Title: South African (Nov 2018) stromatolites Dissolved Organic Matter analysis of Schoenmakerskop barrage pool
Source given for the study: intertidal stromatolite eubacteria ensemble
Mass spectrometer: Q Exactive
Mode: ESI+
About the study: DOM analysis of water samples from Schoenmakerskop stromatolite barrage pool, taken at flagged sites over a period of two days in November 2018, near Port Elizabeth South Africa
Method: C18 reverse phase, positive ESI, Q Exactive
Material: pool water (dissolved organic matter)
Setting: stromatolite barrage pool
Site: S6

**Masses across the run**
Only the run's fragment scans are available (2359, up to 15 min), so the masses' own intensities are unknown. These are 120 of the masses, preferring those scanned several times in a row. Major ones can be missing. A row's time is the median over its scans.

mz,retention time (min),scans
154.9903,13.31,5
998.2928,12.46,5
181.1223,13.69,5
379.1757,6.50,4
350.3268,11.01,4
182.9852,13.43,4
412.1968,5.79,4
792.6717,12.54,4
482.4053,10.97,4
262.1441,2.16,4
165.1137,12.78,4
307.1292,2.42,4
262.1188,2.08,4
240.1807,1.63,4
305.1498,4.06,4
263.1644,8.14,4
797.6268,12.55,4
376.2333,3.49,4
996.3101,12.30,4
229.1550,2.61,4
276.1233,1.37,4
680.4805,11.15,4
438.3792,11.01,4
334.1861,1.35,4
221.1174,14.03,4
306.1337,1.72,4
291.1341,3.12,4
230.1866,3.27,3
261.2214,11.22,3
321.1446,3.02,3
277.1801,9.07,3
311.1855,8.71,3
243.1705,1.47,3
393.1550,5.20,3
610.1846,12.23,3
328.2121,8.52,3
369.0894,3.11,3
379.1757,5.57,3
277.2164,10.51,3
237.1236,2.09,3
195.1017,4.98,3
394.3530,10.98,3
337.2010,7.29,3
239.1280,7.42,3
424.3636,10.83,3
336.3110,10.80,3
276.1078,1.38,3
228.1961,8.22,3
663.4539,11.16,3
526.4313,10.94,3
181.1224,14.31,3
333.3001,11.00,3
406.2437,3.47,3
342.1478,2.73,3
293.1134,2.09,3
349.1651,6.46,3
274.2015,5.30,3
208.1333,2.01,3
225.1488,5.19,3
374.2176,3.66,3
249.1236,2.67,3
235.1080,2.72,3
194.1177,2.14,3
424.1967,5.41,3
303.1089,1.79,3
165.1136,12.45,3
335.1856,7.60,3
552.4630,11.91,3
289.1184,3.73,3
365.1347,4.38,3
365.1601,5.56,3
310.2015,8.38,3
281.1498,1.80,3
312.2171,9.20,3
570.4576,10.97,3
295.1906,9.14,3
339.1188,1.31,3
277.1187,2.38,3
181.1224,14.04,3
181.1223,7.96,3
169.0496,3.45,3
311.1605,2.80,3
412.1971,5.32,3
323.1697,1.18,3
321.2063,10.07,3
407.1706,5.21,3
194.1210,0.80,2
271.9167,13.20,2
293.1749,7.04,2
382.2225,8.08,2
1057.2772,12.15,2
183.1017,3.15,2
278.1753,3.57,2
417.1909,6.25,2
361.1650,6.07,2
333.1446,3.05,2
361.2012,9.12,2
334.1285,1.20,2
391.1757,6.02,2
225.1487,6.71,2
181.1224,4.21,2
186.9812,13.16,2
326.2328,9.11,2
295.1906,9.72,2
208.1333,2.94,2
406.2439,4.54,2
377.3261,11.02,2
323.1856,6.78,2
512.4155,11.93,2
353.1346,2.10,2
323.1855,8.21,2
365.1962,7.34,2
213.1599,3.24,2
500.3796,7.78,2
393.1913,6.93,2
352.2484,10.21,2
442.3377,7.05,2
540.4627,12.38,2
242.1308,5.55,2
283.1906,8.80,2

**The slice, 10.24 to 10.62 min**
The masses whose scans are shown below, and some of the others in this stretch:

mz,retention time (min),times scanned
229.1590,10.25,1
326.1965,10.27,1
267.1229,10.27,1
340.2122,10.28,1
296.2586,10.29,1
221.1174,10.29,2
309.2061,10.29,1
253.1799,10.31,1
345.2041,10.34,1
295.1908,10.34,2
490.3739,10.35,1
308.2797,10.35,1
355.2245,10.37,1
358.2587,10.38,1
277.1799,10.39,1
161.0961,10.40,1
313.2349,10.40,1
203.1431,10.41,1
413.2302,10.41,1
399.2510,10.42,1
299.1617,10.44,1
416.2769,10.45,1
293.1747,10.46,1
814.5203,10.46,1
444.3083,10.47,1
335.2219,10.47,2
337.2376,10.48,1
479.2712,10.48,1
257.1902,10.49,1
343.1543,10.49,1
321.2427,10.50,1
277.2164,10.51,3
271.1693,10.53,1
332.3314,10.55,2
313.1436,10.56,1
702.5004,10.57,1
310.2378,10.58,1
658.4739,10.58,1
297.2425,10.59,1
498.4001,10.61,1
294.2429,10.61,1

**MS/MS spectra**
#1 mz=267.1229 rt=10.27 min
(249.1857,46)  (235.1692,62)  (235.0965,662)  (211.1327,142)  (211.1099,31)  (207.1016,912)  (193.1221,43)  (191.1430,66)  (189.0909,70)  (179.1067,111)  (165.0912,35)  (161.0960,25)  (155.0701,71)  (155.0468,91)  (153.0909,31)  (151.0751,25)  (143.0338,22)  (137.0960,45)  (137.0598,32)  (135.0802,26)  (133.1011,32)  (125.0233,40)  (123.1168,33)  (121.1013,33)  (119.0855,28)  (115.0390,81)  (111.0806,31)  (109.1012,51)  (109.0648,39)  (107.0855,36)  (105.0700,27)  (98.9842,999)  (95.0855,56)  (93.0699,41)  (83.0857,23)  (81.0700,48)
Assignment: C14H19O5+; most likely C14H18O5 as [M+H]+. No structure assigned.
Annotated peaks:
  81.0700 = C6H9+ (C8H10O5 lost)
  93.0699 = C7H9+ (C7H10O5 lost)
  95.0855 = C7H11+ (C7H8O5 lost)
  109.1012 = C8H13+ (C6H6O5 lost)
  115.0390 = C5H7O3+ (C9H12O2 lost)
  137.0960 = C9H13O+ (C5H6O4 lost)
  155.0701 = C8H11O3+ (C6H8O2 lost)
  179.1067 = C11H15O2+ (C3H4O3 lost)
  189.0909 = C12H13O2+ (C2H6O3 lost)
  193.1221 = C12H17O2+ (C2H2O3 lost)
  207.1016 = C12H15O3+ (C2H4O2 lost)
  211.1327 = C12H19O3+ (C2O2 lost)
  235.0965 = C13H15O4+ (CH4O lost)

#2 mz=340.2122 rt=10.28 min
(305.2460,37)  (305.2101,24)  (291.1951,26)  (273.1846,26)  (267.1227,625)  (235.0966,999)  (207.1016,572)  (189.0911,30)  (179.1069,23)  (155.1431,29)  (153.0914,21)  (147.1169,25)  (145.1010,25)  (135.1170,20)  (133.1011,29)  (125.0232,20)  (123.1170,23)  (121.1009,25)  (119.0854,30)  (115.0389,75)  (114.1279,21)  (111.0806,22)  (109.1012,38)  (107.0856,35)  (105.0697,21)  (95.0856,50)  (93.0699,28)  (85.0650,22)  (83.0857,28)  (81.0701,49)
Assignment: Ion formula probably C18H30NO5+.
Annotated peaks:
  81.0701 = C6H9+
  95.0856 = C7H11+
  115.0389 = C5H7O3+
  207.1016 = C12H15O3+ (C6H15NO2 lost)
  267.1227 = C14H19O5+ (C4H11N lost)

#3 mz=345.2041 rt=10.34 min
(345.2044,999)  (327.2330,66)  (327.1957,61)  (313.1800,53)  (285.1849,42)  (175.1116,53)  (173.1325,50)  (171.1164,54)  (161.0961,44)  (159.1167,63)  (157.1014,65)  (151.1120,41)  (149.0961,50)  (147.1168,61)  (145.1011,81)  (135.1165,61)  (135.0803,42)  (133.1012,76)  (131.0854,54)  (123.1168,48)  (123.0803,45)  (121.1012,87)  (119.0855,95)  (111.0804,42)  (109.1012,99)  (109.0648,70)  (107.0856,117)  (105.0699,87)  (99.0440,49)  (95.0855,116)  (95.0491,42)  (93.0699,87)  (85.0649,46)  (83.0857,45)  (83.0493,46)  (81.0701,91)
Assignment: The ion is C19H30NaO4+. Another ion of the same compound would help confirm this.
Annotated peaks:
  81.0701 = C6H9+
  83.0493 = C5H7O+
  83.0857 = C6H11+
  85.0649 = C5H9O+
  93.0699 = C7H9+
  95.0491 = C6H7O+
  95.0855 = C7H11+
  99.0440 = C5H7O2+
  105.0699 = C8H9+
  107.0856 = C8H11+
  109.0648 = C7H9O+
  109.1012 = C8H13+
  111.0804 = C7H11O+
  119.0855 = C9H11+
  123.1168 = C9H15+
  131.0854 = C10H11+
  135.0803 = C9H11O+
  135.1165 = C10H15+
  145.1011 = C11H13+
  147.1168 = C11H15+ (C8H15NaO4 lost)
  149.0961 = C10H13O+ (C9H17NaO3 lost)
  151.1120 = C10H15O+ (C9H15NaO3 lost)
  157.1014 = C12H13+
  159.1167 = C12H15+ (C7H15NaO4 lost)
  161.0961 = C11H13O+ (C8H17NaO3 lost)
  171.1164 = C13H15+
  173.1325 = C13H17+ (C6H13NaO4 lost)
  175.1116 = C12H15O+ (C7H15NaO3 lost)
  285.1849 = C19H25O2+
  345.2044 = precursor

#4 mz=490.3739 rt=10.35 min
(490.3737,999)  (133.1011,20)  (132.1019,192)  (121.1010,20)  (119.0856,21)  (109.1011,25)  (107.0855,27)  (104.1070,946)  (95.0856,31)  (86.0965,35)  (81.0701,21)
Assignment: [M+H]+ of C26H51NO7; a weak lead is LDGCC 16:0, CCCCCCCCCCCCCCCC(=O)OCC(O)COC(OCC[N+](C)(C)C)C(=O)[O-] or something close to it.
Annotated peaks:
  104.1070 = C5H14NO+
  132.1019 = C6H14NO2+
  490.3737 = precursor

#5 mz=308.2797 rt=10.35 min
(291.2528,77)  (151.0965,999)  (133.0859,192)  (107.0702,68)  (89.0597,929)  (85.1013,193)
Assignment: [M+NH4]+ of C16H34O4; a weak lead is 2-[2-(2-decoxyethoxy)ethoxy]ethanol, CCCCCCCCCCOCCOCCOCCO or something close to it.
Annotated peaks:
  85.1013 = C6H13+
  107.0702 = C4H11O3+
  151.0965 = C6H15O4+ (C10H23N lost)
  291.2528 = C16H35O4+ (NH3 lost)

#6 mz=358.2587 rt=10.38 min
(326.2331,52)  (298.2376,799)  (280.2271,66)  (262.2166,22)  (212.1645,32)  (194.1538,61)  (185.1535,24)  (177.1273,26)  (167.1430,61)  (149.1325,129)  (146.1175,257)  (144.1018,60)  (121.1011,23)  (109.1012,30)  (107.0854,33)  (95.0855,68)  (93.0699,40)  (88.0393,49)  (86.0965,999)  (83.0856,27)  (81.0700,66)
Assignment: C19H36NO5+; most likely C19H35NO5 as [M+H]+. No structure assigned.
Annotated peaks:
  81.0700 = C6H9+
  86.0965 = C5H12N+
  88.0393 = C3H6NO2+
  93.0699 = C7H9+
  95.0855 = C7H11+
  144.1018 = C7H14NO2+
  146.1175 = C7H16NO2+
  149.1325 = C11H17+
  167.1430 = C11H19O+ (C8H17NO4 lost)
  194.1538 = C12H20NO+ (C7H16O4 lost)
  280.2271 = C17H30NO2+ (C2H6O3 lost)
  298.2376 = C17H32NO3+ (C2H4O2 lost)
  326.2331 = C18H32NO4+ (CH4O lost)

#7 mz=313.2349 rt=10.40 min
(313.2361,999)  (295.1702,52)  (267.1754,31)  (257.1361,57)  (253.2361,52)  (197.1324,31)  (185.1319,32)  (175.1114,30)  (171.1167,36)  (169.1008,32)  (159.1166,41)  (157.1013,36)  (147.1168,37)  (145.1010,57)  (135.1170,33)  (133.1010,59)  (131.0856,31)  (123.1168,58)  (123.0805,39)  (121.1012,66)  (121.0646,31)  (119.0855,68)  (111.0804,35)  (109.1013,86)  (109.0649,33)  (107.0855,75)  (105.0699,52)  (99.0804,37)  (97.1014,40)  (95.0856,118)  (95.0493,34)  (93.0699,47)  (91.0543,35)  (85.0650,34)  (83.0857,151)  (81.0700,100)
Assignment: Appears at about the same time as scan 5, and together they fit one molecule, C16H34O4, as [M+NH4]+ there and [M+Na]+ here. So this ion is probably C16H34NaO4+.
Annotated peaks:
  81.0700 = C6H9+
  83.0857 = C6H11+
  85.0650 = C5H9O+
  91.0543 = C7H7+
  93.0699 = C7H9+
  95.0493 = C6H7O+
  95.0856 = C7H11+
  97.1014 = C7H13+
  99.0804 = C6H11O+
  105.0699 = C8H9+
  107.0855 = C8H11+
  109.0649 = C7H9O+
  109.1013 = C8H13+
  111.0804 = C7H11O+
  119.0855 = C9H11+
  123.1168 = C9H15+
  135.1170 = C10H15+
  147.1168 = C11H15+
  313.2361 = precursor

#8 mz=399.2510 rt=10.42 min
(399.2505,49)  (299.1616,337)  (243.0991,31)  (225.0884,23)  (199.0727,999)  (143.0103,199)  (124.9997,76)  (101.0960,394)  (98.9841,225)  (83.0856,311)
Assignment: Tri(butoxyethyl)phosphate, C18H39O7P, [M+H]+, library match (level 2). SMILES CCCCOCCOP(=O)(OCCOCCCC)OCCOCCCC.
Annotated peaks:
  83.0856 = C6H11+
  98.9841 = H4O4P+
  101.0960 = C6H13O+
  124.9997 = C2H6O4P+
  143.0103 = C2H8O5P+
  199.0727 = C6H16O5P+
  225.0884 = C8H18O5P+ (C10H22O2 lost)
  243.0991 = C8H20O6P+ (C10H20O lost)
  299.1616 = C12H28O6P+ (C6H12O lost)
  399.2505 = precursor

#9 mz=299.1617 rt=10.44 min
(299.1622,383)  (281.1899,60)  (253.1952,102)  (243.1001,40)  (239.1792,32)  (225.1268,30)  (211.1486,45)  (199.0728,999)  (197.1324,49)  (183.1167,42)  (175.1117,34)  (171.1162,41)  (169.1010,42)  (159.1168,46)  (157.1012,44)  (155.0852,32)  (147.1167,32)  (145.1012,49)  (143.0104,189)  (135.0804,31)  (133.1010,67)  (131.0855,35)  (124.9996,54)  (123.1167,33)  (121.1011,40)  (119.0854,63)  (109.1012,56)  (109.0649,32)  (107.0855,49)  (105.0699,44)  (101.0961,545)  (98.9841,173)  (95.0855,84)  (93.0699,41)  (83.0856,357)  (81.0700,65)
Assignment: Likely Bis(2-butoxyethyl) hydrogen phosphate, CCCCOCCOP(=O)(O)OCCOCCCC or a close isomer (C12H27O6P, [M+H]+).
Chance of each structure for C12H27O6P [M+H]+:
  Bis(2-butoxyethyl) hydrogen phosphate, CCCCOCCOP(=O)(O)OCCOCCCC (31%)
  other (69%)
Annotated peaks:
  81.0700 = C6H9+
  83.0856 = C6H11+
  93.0699 = C7H9+
  95.0855 = C7H11+
  98.9841 = H4O4P+
  101.0961 = C6H13O+ (C6H15O5P lost)
  105.0699 = C8H9+
  107.0855 = C8H11+
  109.1012 = C8H13+
  119.0854 = C9H11+
  124.9996 = C2H6O4P+ (C10H22O2 lost)
  143.0104 = C2H8O5P+ (C10H20O lost)
  145.1012 = C11H13+
  157.1012 = C12H13+
  159.1168 = C12H15+
  199.0728 = C6H16O5P+ (C6H12O lost)
  299.1622 = precursor

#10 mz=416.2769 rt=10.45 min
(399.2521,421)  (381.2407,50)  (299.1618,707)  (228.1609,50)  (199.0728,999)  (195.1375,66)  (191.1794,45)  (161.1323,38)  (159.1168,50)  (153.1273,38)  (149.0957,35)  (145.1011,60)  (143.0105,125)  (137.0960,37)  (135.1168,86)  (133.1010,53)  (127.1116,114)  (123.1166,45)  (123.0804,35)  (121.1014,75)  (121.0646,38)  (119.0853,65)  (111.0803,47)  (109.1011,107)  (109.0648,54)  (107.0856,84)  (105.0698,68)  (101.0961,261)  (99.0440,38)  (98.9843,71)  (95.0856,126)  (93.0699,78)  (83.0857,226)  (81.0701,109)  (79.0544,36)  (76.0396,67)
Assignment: Comes out with scan 8, and the two masses fit one molecule, C18H39O7P, as [M+H]+ there and [M+NH4]+ here. Likely Tri(butoxyethyl)phosphate, CCCCOCCOP(=O)(OCCOCCCC)OCCOCCCC or a close isomer (C18H39O7P, [M+NH4]+).
Chance of each structure for C18H39O7P [M+NH4]+:
  Tri(butoxyethyl)phosphate, CCCCOCCOP(=O)(OCCOCCCC)OCCOCCCC (41%)
  tris[2-(2-methylpropoxy)ethyl] phosphate, CC(C)COCCOP(=O)(OCCOCC(C)C)OCCOCC(C)C (5%)
  other (54%)
Annotated peaks:
  81.0701 = C6H9+
  83.0857 = C6H11+
  93.0699 = C7H9+
  95.0856 = C7H11+
  98.9843 = H4O4P+
  101.0961 = C6H13O+
  105.0698 = C8H9+
  107.0856 = C8H11+
  109.0648 = C7H9O+
  109.1011 = C8H13+
  111.0803 = C7H11O+
  119.0853 = C9H11+
  123.1166 = C9H15+
  127.1116 = C8H15O+
  135.1168 = C10H15+
  143.0105 = C2H8O5P+
  145.1011 = C11H13+
  159.1168 = C12H15+
  191.1794 = C14H23+
  195.1375 = C12H19O2+
  199.0728 = C6H16O5P+
  299.1618 = C12H28O6P+ (C6H15NO lost)
  381.2407 = C18H38O6P+ (H2O + NH3 lost)

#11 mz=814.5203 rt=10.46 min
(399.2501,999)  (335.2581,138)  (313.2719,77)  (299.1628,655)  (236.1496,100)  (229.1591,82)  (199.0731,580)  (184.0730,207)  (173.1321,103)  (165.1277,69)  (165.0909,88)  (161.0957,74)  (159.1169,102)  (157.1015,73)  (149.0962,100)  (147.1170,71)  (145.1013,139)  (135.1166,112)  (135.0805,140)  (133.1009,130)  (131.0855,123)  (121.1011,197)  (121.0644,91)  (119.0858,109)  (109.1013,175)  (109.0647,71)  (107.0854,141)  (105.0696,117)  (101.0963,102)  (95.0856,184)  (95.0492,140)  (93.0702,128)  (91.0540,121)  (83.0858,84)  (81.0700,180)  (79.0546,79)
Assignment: Comes out with scan 8, and the two masses fit one molecule, C18H39O7P, as [M+H]+ there and [2M+NH4]+ here. [2M+NH4]+ of C18H39O7P, probably Tri(butoxyethyl)phosphate, CCCCOCCOP(=O)(OCCOCCCC)OCCOCCCC. Another ion of the same compound would help confirm this.
Annotated peaks:
  79.0546 = C6H7+
  81.0700 = C6H9+
  83.0858 = C6H11+
  91.0540 = C7H7+
  93.0702 = C7H9+
  95.0492 = C6H7O+
  95.0856 = C7H11+
  101.0963 = C6H13O+ from *CCOCCCC
  105.0696 = C8H9+
  107.0854 = C8H11+
  109.0647 = C7H9O+
  109.1013 = C8H13+
  119.0858 = C9H11+
  121.0644 = C8H9O+
  131.0855 = C10H11+
  135.0805 = C9H11O+
  135.1166 = C10H15+
  145.1013 = C11H13+
  147.1170 = C11H15+
  149.0962 = C10H13O+
  157.1015 = C12H13+
  159.1169 = C12H15+
  161.0957 = C11H13O+
  165.0909 = C10H13O2+
  165.1277 = C11H17O+
  173.1321 = C13H17+
  184.0730 = C5H15NO4P+
  199.0731 = C6H16O5P+
  229.1591 = C16H21O+
  236.1496 = C10H22NO5+
  335.2581 = C21H35O3+
  399.2501 = C18H40O7P+

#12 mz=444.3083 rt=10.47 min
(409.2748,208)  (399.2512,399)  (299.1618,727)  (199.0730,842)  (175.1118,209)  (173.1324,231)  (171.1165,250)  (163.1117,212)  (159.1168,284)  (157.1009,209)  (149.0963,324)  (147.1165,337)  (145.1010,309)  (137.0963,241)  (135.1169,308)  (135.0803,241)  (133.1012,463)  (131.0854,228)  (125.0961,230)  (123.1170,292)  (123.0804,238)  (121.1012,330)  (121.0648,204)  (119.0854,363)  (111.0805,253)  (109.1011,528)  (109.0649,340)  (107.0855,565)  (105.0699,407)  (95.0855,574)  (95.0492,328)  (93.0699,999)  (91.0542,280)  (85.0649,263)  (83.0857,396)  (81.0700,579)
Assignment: C20H47NO7P+; most likely C20H43O7P as [M+NH4]+. No structure assigned. A better scan would help confirm this.
Annotated peaks:
  81.0700 = C6H9+
  83.0857 = C6H11+
  85.0649 = C5H9O+
  91.0542 = C7H7+
  93.0699 = C7H9+
  95.0492 = C6H7O+
  95.0855 = C7H11+
  105.0699 = C8H9+
  107.0855 = C8H11+
  109.0649 = C7H9O+
  109.1011 = C8H13+
  111.0805 = C7H11O+
  119.0854 = C9H11+
  121.0648 = C8H9O+
  123.1170 = C9H15+
  125.0961 = C8H13O+
  131.0854 = C10H11+
  135.0803 = C9H11O+
  135.1169 = C10H15+
  137.0963 = C9H13O+
  145.1010 = C11H13+
  147.1165 = C11H15+
  149.0963 = C10H13O+
  157.1009 = C12H13+
  159.1168 = C12H15+
  163.1117 = C11H15O+
  171.1165 = C13H15+
  173.1324 = C13H17+
  175.1118 = C12H15O+
  199.0730 = C6H16O5P+
  299.1618 = C12H28O6P+ (C8H19NO lost)
  399.2512 = C18H40O7P+ (C2H7N lost)

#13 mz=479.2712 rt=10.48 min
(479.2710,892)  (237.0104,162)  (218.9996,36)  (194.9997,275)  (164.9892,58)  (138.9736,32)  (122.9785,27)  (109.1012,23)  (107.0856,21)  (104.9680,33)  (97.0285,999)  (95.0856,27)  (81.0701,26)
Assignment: Low-mass fragments fit 97.0285 C5H5O2+. Ranked ion formulas (unconfirmed): C30H40O3P+ 0.60; C20H39N4O9+ 0.35. If right, neutral C30H39O3P, [M+H]+. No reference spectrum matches.

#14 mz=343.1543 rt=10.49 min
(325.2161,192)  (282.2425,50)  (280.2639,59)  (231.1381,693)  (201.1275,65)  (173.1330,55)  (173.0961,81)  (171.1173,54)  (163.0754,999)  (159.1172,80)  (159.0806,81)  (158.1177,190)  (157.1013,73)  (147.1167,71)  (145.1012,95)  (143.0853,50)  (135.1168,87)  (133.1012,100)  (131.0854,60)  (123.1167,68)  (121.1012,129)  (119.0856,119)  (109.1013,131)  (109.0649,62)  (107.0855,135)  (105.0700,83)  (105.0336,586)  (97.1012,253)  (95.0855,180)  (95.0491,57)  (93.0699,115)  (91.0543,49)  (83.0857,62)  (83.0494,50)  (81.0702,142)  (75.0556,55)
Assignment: [M+H]+ of C20H22O5; best candidate, uncertain: Di(propylene glycol) dibenzoate, CC(COCC(C)OC(=O)c1ccccc1)OC(=O)c1ccccc1.
Chance of each structure for C20H22O5 [M+H]+:
  Di(propylene glycol) dibenzoate, CC(COCC(C)OC(=O)c1ccccc1)OC(=O)c1ccccc1 (50%)
  2-(2-benzoyloxypropoxy)propyl benzoate, CC(COC(=O)c1ccccc1)OCC(C)OC(=O)c1ccccc1 (8%)
  3-(3-benzoyloxypropoxy)propyl benzoate, O=C(OCCCOCCCOC(=O)c1ccccc1)c1ccccc1 (7%)
  1-(1-benzoyloxypropoxy)propyl benzoate, CCC(OC(=O)c1ccccc1)OC(CC)OC(=O)c1ccccc1 (5%)
  other (30%)
Annotated peaks:
  81.0702 = C6H9+
  83.0494 = C5H7O+
  83.0857 = C6H11+
  91.0543 = C7H7+
  93.0699 = C7H9+
  95.0491 = C6H7O+
  95.0855 = C7H11+
  97.1012 = C7H13+
  105.0336 = C7H5O+
  105.0700 = C8H9+
  107.0855 = C8H11+
  109.0649 = C7H9O+
  109.1013 = C8H13+
  119.0856 = C9H11+
  123.1167 = C9H15+
  131.0854 = C10H11+
  135.1168 = C10H15+
  143.0853 = C11H11+
  145.1012 = C11H13+ (C9H10O5 lost)
  147.1167 = C11H15+ (C9H8O5 lost)
  157.1013 = C12H13+ (C8H10O5 lost)
  159.0806 = C11H11O+ (C9H12O4 lost)
  159.1172 = C12H15+ (C8H8O5 lost)
  163.0754 = C10H11O2+ (C10H12O3 lost)
  171.1173 = C13H15+ (C7H8O5 lost)
  173.0961 = C12H13O+ (C8H10O4 lost)
  173.1330 = C13H17+ (C7H6O5 lost)
  201.1275 = C14H17O+ (C6H6O4 lost)
  231.1381 = C15H19O2+ (C5H4O3 lost)

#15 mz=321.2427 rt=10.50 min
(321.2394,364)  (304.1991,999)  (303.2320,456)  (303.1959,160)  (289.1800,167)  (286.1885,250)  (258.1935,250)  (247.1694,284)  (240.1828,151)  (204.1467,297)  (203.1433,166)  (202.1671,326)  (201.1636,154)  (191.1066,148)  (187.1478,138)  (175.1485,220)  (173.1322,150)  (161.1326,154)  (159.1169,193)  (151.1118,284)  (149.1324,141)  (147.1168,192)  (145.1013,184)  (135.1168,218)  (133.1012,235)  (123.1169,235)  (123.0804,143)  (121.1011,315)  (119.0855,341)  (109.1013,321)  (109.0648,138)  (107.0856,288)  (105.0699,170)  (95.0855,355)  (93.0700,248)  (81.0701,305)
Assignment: C20H33O3+; most likely C20H32O3 as [M+H]+. No structure assigned.
Chance of each structure for C20H32O3 [M+H]+:
  6-Oxocativic acid, CC1=CC(=O)C2C(C)(C)CCCC2(C)C1CCC(C)CC(=O)O (6%)
  Isocupressic acid, C=C1CCC2C(C)(C(=O)O)CCCC2(C)C1CCC(C)=CCO (5%)
  other (89%)
Annotated peaks:
  81.0701 = C6H9+
  93.0700 = C7H9+
  95.0855 = C7H11+
  105.0699 = C8H9+
  107.0856 = C8H11+
  109.0648 = C7H9O+
  109.1013 = C8H13+
  119.0855 = C9H11+
  123.1169 = C9H15+ (C11H18O3 lost)
  135.1168 = C10H15+ (C10H18O3 lost)
  145.1013 = C11H13+ (C9H20O3 lost)
  147.1168 = C11H15+ (C9H18O3 lost)
  149.1324 = C11H17+ (C9H16O3 lost)
  151.1118 = C10H15O+ (C10H18O2 lost)
  159.1169 = C12H15+ (C8H18O3 lost)
  161.1326 = C12H17+ (C8H16O3 lost)
  173.1322 = C13H17+ (C7H16O3 lost)
  175.1485 = C13H19+ (C7H14O3 lost)
  187.1478 = C14H19+ (C6H14O3 lost)
  191.1066 = C12H15O2+ (C8H18O lost)
  201.1636 = C15H21+ (C5H12O3 lost)
  203.1433 = C14H19O+ (C6H14O2 lost)
  247.1694 = C16H23O2+ (C4H10O lost)
  303.2320 = C20H31O2+ (H2O lost)
  321.2394 = precursor

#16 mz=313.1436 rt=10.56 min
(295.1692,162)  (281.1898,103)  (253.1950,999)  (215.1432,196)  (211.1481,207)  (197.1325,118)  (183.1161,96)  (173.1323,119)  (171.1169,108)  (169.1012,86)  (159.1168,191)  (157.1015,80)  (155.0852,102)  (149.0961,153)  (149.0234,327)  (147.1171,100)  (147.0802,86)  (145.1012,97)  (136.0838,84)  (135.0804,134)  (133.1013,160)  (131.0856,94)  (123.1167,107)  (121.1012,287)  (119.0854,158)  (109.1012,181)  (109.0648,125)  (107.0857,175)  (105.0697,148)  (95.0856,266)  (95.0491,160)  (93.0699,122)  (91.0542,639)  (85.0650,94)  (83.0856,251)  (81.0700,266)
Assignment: C19H21O4+; most likely C19H20O4 as [M+H]+. No structure assigned.
Annotated peaks:
  81.0700 = C6H9+
  83.0856 = C6H11+
  85.0650 = C5H9O+
  91.0542 = C7H7+
  93.0699 = C7H9+
  95.0491 = C6H7O+
  95.0856 = C7H11+
  105.0697 = C8H9+
  107.0857 = C8H11+
  109.0648 = C7H9O+
  109.1012 = C8H13+
  119.0854 = C9H11+ (C10H10O4 lost)
  123.1167 = C9H15+ (C10H6O4 lost)
  131.0856 = C10H11+ (C9H10O4 lost)
  135.0804 = C9H11O+ (C10H10O3 lost)
  145.1012 = C11H13+ (C8H8O4 lost)
  147.0802 = C10H11O+ (C9H10O3 lost)
  147.1171 = C11H15+ (C8H6O4 lost)
  149.0234 = C8H5O3+ (C11H16O lost)
  149.0961 = C10H13O+ (C9H8O3 lost)
  155.0852 = C12H11+ (C7H10O4 lost)
  157.1015 = C12H13+ (C7H8O4 lost)
  159.1168 = C12H15+ (C7H6O4 lost)
  169.1012 = C13H13+ (C6H8O4 lost)
  171.1169 = C13H15+ (C6H6O4 lost)
  173.1323 = C13H17+ (C6H4O4 lost)
  183.1161 = C14H15+ (C5H6O4 lost)
  197.1325 = C15H17+ (C4H4O4 lost)
  211.1481 = C16H19+ (C3H2O4 lost)
  215.1432 = C15H19O+ (C4H2O3 lost)

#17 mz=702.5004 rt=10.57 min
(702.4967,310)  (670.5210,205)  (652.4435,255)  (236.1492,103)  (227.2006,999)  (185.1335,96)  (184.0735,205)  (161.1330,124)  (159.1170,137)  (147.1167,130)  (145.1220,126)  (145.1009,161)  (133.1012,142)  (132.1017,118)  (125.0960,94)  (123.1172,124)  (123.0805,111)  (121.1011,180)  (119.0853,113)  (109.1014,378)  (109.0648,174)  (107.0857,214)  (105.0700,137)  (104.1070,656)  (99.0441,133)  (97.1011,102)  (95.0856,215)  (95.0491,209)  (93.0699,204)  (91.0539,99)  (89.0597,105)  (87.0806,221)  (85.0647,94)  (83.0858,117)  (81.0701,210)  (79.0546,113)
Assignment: The ion is C34H72NO13+. A better scan would help confirm this.
Annotated peaks:
  79.0546 = C6H7+
  81.0701 = C6H9+
  83.0858 = C6H11+
  85.0647 = C5H9O+
  87.0806 = C5H11O+
  89.0597 = C4H9O2+
  91.0539 = C7H7+
  93.0699 = C7H9+
  95.0491 = C6H7O+
  95.0856 = C7H11+
  97.1011 = C7H13+
  99.0441 = C5H7O2+
  105.0700 = C8H9+
  107.0857 = C8H11+
  109.0648 = C7H9O+
  109.1014 = C8H13+
  119.0853 = C9H11+
  123.1172 = C9H15+
  125.0960 = C8H13O+
  145.1009 = C11H13+
  145.1220 = C8H17O2+
  147.1167 = C11H15+
  159.1170 = C12H15+
  161.1330 = C12H17+
  185.1335 = C14H17+
  227.2006 = C14H27O2+
  236.1492 = C10H22NO5+
  702.4967 = precursor

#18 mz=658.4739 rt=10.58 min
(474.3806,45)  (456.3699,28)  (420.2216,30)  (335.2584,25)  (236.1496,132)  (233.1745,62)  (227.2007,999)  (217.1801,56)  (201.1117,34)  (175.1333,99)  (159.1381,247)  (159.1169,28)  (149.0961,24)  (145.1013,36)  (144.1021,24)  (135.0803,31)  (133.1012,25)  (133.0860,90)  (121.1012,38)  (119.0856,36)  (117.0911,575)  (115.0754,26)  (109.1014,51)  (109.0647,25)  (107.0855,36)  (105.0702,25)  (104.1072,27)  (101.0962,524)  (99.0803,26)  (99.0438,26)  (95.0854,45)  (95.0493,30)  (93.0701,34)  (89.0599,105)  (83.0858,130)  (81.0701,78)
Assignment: C32H68NO12+; most likely C32H64O12 as [M+NH4]+. No structure assigned. A better scan would help confirm this.
Chance of each structure for C32H64O12 [M+NH4]+:
  CCCCCCCCCCCC(=O)OCCOCCOCCOCCOCCOCCOCCOCCOCCOCCO (29%)
  other (71%)
Annotated peaks:
  81.0701 = C6H9+
  83.0858 = C6H11+
  89.0599 = C4H9O2+
  95.0854 = C7H11+
  101.0962 = C6H13O+
  109.1014 = C8H13+
  117.0911 = C6H13O2+
  159.1381 = C9H19O2+
  175.1333 = C9H19O3+
  217.1801 = C12H25O3+
  227.2007 = C14H27O2+
  233.1745 = C12H25O4+
  236.1496 = C10H22NO5+

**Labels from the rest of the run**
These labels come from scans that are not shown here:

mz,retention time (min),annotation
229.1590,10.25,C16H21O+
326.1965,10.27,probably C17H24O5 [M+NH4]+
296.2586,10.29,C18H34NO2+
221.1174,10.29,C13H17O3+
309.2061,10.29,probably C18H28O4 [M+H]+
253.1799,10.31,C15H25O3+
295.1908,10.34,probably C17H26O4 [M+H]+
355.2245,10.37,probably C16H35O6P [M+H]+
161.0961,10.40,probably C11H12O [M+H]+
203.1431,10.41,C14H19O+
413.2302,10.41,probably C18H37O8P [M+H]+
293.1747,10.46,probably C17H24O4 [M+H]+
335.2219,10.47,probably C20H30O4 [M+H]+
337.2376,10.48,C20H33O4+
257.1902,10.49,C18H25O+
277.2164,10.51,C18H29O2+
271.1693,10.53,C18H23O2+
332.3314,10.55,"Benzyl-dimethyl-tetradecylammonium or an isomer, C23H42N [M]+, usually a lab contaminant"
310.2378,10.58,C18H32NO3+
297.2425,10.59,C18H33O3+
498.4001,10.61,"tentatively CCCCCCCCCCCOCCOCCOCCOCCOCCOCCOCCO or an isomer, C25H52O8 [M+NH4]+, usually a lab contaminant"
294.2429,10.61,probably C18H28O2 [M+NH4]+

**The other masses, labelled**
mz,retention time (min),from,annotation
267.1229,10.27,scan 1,probably C14H18O5 [M+H]+
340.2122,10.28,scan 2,tentatively C18H30NO5+
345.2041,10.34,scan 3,probably C19H30NaO4+
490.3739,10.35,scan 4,"tentatively LDGCC 16:0 or an isomer, C26H51NO7 [M+H]+"
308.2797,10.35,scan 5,"tentatively 2-[2-(2-decoxyethoxy)ethoxy]ethanol or an isomer, C16H34O4 [M+NH4]+, usually a lab contaminant"
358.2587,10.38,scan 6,probably C19H35NO5 [M+H]+
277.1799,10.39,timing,probably [M+H-H2O]+ of the molecule that gives 295.1908 (C17H26O4)
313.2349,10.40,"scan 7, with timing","probably [M+Na]+ of the molecule that gives 308.2797 (tentatively 2-[2-(2-decoxyethoxy)ethoxy]ethanol or an isomer), usually a lab contaminant"
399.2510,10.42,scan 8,"putatively Tri(butoxyethyl)phosphate, C18H39O7P [M+H]+, usually a lab contaminant"
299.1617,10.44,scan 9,"likely Bis(2-butoxyethyl) hydrogen phosphate or an isomer, C12H27O6P [M+H]+, usually a lab contaminant"
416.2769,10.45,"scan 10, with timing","probably [M+NH4]+ of the molecule that gives 399.2510 (putatively Tri(butoxyethyl)phosphate), usually a lab contaminant"
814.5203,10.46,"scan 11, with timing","probably [2M+NH4]+ of the molecule that gives 399.2510 (putatively Tri(butoxyethyl)phosphate), usually a lab contaminant"
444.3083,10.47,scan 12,probably C20H43O7P [M+NH4]+
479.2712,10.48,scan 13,unassigned
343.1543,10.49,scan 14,"tentatively Di(propylene glycol) dibenzoate, C20H22O5 [M+H]+, usually a lab contaminant"
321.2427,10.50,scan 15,probably C20H32O3 [M+H]+
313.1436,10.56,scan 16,probably C19H20O4 [M+H]+
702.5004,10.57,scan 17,probably C34H72NO13+
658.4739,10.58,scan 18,probably C32H64O12 [M+NH4]+

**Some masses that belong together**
- At 10.34 min, 2 masses probably come from one molecule, C17H26O4: 295.1908 [M+H]+ and 277.1799 [M+H-H2O]+.
- At 10.35 min, 2 masses probably come from one molecule, tentatively 2-[2-(2-decoxyethoxy)ethoxy]ethanol or an isomer (C16H34O4), usually a lab contaminant: 308.2797 [M+NH4]+ and 313.2349 [M+Na]+.
- At 10.42 min, 3 masses probably come from one molecule, putatively Tri(butoxyethyl)phosphate (C18H39O7P), usually a lab contaminant: 399.2510 [M+H]+, 416.2769 [M+NH4]+ and 814.5203 [2M+NH4]+.